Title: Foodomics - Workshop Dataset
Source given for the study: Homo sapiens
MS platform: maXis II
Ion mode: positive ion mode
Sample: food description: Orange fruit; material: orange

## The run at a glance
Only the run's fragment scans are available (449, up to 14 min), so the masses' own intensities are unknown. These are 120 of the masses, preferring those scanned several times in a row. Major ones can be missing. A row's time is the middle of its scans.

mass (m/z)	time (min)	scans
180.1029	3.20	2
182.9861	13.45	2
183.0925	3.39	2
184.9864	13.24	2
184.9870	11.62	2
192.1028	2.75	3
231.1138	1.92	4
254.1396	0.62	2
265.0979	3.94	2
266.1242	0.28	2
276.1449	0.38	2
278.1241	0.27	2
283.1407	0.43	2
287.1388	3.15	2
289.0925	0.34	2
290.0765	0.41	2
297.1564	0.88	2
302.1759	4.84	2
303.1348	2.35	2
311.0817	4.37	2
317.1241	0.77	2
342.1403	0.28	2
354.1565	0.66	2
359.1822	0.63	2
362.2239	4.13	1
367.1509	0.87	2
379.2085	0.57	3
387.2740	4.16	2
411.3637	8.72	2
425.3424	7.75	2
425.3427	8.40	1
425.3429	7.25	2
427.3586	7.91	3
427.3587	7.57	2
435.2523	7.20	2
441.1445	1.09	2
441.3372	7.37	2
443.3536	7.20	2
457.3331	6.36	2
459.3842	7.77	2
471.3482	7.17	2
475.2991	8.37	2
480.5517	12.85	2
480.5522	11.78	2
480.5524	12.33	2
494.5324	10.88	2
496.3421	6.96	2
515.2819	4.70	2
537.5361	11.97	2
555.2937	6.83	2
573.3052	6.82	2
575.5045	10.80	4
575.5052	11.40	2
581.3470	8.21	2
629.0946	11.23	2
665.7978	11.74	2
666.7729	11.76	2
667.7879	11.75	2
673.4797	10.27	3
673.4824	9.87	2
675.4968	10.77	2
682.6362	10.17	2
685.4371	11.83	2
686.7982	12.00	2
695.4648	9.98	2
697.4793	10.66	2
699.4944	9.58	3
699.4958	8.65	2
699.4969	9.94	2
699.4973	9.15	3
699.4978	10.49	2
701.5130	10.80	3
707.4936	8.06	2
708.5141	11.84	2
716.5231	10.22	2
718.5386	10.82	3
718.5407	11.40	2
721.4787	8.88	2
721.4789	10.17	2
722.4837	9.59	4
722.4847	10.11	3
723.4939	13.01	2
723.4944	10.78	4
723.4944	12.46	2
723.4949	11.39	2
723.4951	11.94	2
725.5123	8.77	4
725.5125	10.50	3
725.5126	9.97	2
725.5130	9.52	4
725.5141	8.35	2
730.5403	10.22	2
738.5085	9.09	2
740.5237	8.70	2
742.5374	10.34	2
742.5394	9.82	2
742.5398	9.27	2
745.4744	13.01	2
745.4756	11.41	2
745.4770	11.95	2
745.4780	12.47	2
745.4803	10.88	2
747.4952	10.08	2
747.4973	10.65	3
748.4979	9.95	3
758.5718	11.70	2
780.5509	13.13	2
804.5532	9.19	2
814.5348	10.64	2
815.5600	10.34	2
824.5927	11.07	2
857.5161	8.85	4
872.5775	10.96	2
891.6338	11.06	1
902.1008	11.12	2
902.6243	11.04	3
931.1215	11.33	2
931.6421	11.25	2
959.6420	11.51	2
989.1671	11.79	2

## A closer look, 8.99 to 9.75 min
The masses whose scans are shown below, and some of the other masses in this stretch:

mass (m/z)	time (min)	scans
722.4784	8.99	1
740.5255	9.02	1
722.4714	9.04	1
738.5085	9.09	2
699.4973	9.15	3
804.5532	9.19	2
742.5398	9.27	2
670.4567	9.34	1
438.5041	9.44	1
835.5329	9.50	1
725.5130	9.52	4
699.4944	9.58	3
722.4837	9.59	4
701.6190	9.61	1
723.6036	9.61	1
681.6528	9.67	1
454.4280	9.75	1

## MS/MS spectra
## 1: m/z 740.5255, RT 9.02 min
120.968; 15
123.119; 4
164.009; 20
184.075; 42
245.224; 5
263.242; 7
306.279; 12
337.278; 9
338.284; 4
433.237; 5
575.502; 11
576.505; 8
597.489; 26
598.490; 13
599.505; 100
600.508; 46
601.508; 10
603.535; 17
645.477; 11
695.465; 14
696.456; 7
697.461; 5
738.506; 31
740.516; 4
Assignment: Ion formula C41H75NO8P+; adduct and structure open. Confidence 1.00. Class: Glycerophospholipids.
Peak formulas, by exact mass: 120.968 = C2H2O4P+; 184.075 = C5H15NO4P+; 433.237 = C21H38O7P+; 599.505 = C39H67O4+; 603.535 = C39H71O4+; 695.465 = C39H68O8P+ (loss of C2H7N)

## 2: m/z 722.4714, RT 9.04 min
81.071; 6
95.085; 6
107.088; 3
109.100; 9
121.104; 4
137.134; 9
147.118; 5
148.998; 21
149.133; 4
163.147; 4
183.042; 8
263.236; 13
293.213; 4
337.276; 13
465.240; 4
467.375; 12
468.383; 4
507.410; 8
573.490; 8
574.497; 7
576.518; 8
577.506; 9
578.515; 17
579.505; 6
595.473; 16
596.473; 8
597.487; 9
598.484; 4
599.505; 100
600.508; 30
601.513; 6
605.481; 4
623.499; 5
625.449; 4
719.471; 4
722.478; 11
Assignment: Low-mass fragments fit 137.134 C10H17+, 95.085 C7H11+, 81.071 C6H9+. No confident formula. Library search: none.

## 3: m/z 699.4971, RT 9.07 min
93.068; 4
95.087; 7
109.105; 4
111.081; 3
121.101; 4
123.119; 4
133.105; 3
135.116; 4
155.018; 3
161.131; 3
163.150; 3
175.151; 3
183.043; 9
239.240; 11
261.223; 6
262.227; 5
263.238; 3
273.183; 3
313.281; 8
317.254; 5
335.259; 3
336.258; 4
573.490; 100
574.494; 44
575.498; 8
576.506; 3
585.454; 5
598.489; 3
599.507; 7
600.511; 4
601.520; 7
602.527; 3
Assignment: Likely formula C39H71O8P ([M+H]+, ion C39H72O8P+). Confidence 0.97. Class: Glycerophospholipids.
Peak formulas, by exact mass: 183.043 = C5H12O5P+; 261.223 = C18H29O+; 573.490 = C37H65O4+; 599.507 = C39H67O4+; 601.520 = C39H69O4+ (loss of H3PO4)

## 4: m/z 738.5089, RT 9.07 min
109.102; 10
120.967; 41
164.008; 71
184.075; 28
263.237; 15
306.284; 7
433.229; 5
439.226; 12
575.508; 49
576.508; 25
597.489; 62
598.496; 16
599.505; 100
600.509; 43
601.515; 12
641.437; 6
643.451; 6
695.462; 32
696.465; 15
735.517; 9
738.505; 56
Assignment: Ion formula C39H74NNaO8P+; adduct and structure open. Confidence 0.98. Class: Glycerophospholipids.
Peak formulas, by exact mass: 109.102 = C8H13+; 164.008 = C2H8NNaO4P+; 263.237 = C18H31O+; 439.226 = C21H37NaO6P+; 575.508 = C37H67O4+; 598.496 = C33H70NNaO4P+; 599.505 = C37H68NaO4+; 738.505 = C39H74NNaO8P+ (precursor)

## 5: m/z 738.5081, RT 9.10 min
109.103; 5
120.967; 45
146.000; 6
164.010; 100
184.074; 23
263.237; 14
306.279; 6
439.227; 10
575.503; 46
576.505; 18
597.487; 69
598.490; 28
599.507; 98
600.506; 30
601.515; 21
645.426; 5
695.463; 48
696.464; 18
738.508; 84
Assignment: Ion formula C39H74NNaO8P+; adduct and structure open. Confidence 0.98. Class: Glycerophospholipids.
Peak formulas, by exact mass: 263.237 = C16H32NaO+; 306.279 = C18H37NNaO+; 575.503 = C35H68NaO4+; 597.487 = C37H66NaO4+; 695.463 = C37H69NaO8P+ (loss of C2H5N); 738.508 = C39H74NNaO8P+ (precursor)

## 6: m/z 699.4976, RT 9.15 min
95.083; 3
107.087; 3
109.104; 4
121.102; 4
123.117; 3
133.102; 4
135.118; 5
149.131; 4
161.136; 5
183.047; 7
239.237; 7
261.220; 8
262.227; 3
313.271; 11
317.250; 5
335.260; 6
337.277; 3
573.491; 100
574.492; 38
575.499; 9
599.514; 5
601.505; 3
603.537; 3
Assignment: Likely formula C39H71O8P ([M+H]+, ion C39H72O8P+). Confidence 0.99. Class: Glycerophospholipids.
Peak formulas, by exact mass: 121.102 = C9H13+; 135.118 = C10H15+; 239.237 = C16H31O+; 317.250 = C21H33O2+; 335.260 = C21H35O3+; 573.491 = C37H65O4+

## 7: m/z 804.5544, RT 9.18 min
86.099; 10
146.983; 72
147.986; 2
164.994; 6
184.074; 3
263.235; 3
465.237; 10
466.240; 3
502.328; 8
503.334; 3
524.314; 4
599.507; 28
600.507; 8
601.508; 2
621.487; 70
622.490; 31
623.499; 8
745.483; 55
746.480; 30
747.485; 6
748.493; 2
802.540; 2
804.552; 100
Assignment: Likely formula C44H80NO8P ([M+Na]+, ion C44H80NNaO8P+). Confidence 0.81. Class: Glycerophospholipids.
Peak formulas, by exact mass: 146.983 = C2H5NaO4P+; 164.994 = C2H7NaO5P+; 502.328 = C24H50NNaO6P+; 524.314 = C26H48NNaO6P+; 745.483 = C41H71NaO8P+ (loss of C3H9N); 746.480 = C40H70NNaO8P+ (loss of C4H10); 804.552 = C44H80NNaO8P+ (precursor)

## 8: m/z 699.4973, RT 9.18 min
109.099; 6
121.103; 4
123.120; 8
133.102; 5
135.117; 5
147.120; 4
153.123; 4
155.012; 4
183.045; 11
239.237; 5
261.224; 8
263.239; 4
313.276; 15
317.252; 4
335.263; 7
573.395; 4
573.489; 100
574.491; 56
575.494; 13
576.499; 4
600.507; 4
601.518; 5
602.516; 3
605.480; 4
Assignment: Likely formula C39H71O8P ([M+H]+, ion C39H72O8P+). Confidence 0.98. Class: Glycerophospholipids.
Peak formulas, by exact mass: 133.102 = C10H13+; 135.117 = C10H15+; 183.045 = C12H7O2+; 239.237 = C16H31O+; 261.224 = C18H29O+; 313.276 = C19H37O3+; 573.489 = C37H65O4+

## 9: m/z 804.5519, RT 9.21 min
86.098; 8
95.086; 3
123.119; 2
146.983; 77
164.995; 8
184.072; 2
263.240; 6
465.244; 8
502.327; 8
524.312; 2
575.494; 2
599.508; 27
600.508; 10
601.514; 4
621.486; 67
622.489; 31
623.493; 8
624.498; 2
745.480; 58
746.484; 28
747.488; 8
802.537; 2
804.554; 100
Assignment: Likely formula C44H80NO8P ([M+Na]+, ion C44H80NNaO8P+). Confidence 0.81. Class: Glycerophospholipids.
Peak formulas, by exact mass: 86.098 = C5H12N+; 95.086 = C7H11+; 146.983 = C2H5NaO4P+; 263.240 = C18H31O+; 465.244 = C25H38O6P+; 599.508 = C39H67O4+; 745.480 = C41H71NaO8P+ (loss of C3H9N); 804.554 = C44H80NNaO8P+ (precursor)

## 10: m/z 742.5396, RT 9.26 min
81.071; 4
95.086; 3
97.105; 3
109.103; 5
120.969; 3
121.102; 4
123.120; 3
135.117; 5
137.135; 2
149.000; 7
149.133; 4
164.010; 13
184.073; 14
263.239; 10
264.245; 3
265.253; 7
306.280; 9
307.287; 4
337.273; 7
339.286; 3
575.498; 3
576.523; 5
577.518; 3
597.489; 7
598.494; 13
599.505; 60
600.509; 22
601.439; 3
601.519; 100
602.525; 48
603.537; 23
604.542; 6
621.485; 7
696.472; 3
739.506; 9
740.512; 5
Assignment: Ion formula C41H77NO8P+; adduct and structure open. Confidence 0.99.
Peak formulas, by exact mass: 121.102 = C9H13+; 135.117 = C10H15+; 263.239 = C18H31O+; 265.253 = C18H33O+; 306.280 = C20H36NO+; 599.505 = C39H67O4+; 601.519 = C39H69O4+; 603.537 = C39H71O4+

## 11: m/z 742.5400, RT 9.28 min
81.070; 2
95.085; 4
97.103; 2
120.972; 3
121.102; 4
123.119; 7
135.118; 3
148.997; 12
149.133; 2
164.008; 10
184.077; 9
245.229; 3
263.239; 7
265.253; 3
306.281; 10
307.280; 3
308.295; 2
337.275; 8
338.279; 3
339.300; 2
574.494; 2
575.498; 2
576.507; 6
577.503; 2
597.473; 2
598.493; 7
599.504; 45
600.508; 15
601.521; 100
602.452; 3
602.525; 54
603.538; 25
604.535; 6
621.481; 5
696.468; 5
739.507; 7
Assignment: Ion formula C41H77NO8P+; adduct and structure open. Confidence 0.99. Class: Glycerophospholipids.
Peak formulas, by exact mass: 95.085 = C7H11+; 121.102 = C9H13+; 184.077 = C12H10NO+; 263.239 = C18H31O+; 306.281 = C20H36NO+; 337.275 = C21H37O3+; 599.504 = C39H67O4+; 601.521 = C39H69O4+; 603.538 = C39H71O4+; 604.535 = C38H70NO4+

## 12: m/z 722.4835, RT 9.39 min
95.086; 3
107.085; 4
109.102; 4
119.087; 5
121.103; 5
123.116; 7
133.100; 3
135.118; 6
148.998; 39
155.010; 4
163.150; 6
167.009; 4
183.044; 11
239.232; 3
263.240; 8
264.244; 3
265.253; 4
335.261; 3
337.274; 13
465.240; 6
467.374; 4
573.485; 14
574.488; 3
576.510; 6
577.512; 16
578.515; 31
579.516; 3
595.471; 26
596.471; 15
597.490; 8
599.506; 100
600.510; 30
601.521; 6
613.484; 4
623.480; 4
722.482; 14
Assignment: Low-mass fragments fit 163.150 C12H19+, 135.118 C10H15+. No confident formula. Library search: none.

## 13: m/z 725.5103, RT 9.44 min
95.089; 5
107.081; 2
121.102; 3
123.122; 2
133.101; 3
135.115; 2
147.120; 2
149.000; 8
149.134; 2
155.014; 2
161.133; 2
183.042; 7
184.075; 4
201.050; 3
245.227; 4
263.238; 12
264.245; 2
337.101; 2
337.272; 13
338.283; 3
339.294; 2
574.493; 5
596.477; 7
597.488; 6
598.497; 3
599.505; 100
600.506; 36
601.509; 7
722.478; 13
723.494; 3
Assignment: Likely formula C41H73O8P ([M+H]+, ion C41H74O8P+). Confidence 0.97.
Peak formulas, by exact mass: 149.000 = C4H6O4P+; 183.042 = C5H12O5P+; 245.227 = C18H29+; 263.238 = C18H31O+; 599.505 = C39H67O4+

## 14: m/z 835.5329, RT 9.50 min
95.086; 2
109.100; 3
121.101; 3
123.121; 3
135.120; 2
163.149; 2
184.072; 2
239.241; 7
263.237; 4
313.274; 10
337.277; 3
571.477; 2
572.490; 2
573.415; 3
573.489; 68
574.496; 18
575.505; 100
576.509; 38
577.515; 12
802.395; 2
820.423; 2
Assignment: Likely formula C43H79O13P ([M+H]+, ion C43H80O13P+). Confidence 0.89. Class: Glycerophospholipids.
Peak formulas, by exact mass: 573.489 = C37H65O4+; 575.505 = C37H67O4+

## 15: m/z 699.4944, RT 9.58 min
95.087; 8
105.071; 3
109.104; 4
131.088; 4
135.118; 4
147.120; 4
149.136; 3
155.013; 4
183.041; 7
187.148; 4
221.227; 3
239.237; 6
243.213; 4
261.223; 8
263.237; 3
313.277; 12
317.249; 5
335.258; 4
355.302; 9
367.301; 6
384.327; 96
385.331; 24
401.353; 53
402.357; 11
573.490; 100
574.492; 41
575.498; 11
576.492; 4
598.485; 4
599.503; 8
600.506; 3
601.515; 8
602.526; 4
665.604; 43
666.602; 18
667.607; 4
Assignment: [M+H]+ of C39H71O8P; a weak lead is CCC=CCC=CCC=CCCCCCCCC(=O)OC(COC(=O)CCCCCCCCCCCCCCC)COP(=O)(O)OCC or something close to it. A better scan would help confirm this. Confidence 0.55.
Peak formulas, by exact mass: 135.118 = C10H15+; 243.213 = C18H27+; 261.223 = C18H29O+; 313.277 = C19H37O3+; 317.249 = C21H33O2+; 355.302 = C25H39O+; 573.490 = C37H65O4+

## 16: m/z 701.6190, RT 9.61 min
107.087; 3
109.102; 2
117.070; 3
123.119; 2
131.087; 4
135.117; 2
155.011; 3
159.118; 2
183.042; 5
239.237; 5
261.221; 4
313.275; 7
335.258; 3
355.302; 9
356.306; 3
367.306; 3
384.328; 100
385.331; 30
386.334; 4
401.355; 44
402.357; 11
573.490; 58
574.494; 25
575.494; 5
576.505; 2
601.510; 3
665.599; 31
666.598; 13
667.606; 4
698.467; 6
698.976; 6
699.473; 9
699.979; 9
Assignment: Tentative composition C44H81N2O4+. Confidence 0.52.
Peak formulas, by exact mass: 183.042 = C7H7N2O4+; 239.237 = C16H31O+; 313.275 = C19H37O3+; 355.302 = C25H39O+; 384.328 = C26H42NO+; 401.355 = C26H45N2O+; 573.490 = C37H65O4+; 665.599 = C44H77N2O2+ (loss of 2 H2O)
Ranked candidates for C44H80N2O4 [M+H]+: CCCCCCC(O)CCCCCCCCCCC(=O)NCc1cccc(CNC(=O)CCCCCCCCCCC(O)CCCCCC)c1, p=0.14; CCCCCCC(O)CCCCCCCCCCC(=O)NCc1ccc(CNC(=O)CCCCCCCCCCC(O)CCCCCC)cc1, p=0.08; none of these, p=0.78

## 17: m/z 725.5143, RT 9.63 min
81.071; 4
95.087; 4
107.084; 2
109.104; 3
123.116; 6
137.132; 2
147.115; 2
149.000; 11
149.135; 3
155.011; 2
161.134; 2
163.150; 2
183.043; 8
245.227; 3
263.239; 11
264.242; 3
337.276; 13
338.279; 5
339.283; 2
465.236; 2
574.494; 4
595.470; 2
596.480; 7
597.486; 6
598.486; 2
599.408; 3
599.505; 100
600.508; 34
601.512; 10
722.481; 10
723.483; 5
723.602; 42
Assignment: Likely formula C41H73O8P ([M+H]+, ion C41H74O8P+). Confidence 0.95.
Peak formulas, by exact mass: 95.087 = C7H11+; 149.000 = C4H6O4P+; 183.043 = C5H12O5P+; 263.239 = C18H31O+; 337.276 = C21H37O3+; 599.505 = C39H67O4+

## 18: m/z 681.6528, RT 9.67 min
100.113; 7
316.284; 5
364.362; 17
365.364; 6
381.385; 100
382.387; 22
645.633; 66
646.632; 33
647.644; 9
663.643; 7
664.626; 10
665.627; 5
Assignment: [M+H]+ of C42H84N2O4; a weak lead is CCCCCCC(O)CCCCCCCCCCC(=O)NCCCCCCNC(=O)CCCCCCCCCCC(O)CCCCCC or something close to it. Confidence 0.51. Class: Fatty Acyls.
Peak formulas, by exact mass: 100.113 = C6H14N+; 381.385 = C24H49N2O+; 645.633 = C42H81N2O2+ (loss of 2 H2O); 663.643 = C42H83N2O3+ (loss of H2O); 664.626 = C42H82NO4+ (loss of NH3)

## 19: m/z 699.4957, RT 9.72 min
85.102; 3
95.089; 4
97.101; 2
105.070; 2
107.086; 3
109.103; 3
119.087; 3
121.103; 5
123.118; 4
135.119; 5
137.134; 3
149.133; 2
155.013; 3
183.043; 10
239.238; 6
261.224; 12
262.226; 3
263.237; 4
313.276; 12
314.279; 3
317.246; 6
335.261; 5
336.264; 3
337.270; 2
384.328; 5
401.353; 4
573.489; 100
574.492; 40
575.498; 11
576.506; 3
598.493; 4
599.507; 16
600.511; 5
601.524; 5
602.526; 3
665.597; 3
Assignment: Likely formula C39H71O8P ([M+H]+, ion C39H72O8P+). Confidence 0.97. Class: Glycerophospholipids.
Peak formulas, by exact mass: 183.043 = C5H12O5P+; 239.238 = C16H31O+; 261.224 = C18H29O+; 313.276 = C19H37O3+; 335.261 = C21H35O3+; 573.489 = C37H65O4+; 599.507 = C39H67O4+; 601.524 = C39H69O4+ (loss of H3PO4)

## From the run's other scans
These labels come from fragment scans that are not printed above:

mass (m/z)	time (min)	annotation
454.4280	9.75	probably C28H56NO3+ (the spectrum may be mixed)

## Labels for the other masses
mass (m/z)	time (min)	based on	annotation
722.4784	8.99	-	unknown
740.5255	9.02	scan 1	C41H75NO8P+
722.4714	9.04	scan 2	unknown
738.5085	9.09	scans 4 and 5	C39H74NNaO8P+
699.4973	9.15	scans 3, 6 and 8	probably C39H71O8P [M+H]+
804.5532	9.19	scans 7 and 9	probably C44H80NO8P [M+Na]+
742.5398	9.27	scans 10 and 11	C41H77NO8P+
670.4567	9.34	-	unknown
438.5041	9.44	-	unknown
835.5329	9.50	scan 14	probably C43H79O13P [M+H]+
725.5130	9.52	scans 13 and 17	probably C41H73O8P [M+H]+
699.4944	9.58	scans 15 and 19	tentatively CCC=CCC=CCC=CCCCCCCCC(=O)OC(COC(=O)CCCCCCCCCCCCCCC)COP(=O)(O)OCC or an isomer, C39H71O8P [M+H]+
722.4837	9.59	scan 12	unknown
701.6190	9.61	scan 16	tentatively C44H81N2O4+
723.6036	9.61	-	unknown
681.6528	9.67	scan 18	tentatively CCCCCCC(O)CCCCCCCCCCC(=O)NCCCCCCNC(=O)CCCCCCCCCCC(O)CCCCCC or an isomer, C42H84N2O4 [M+H]+, usually a lab contaminant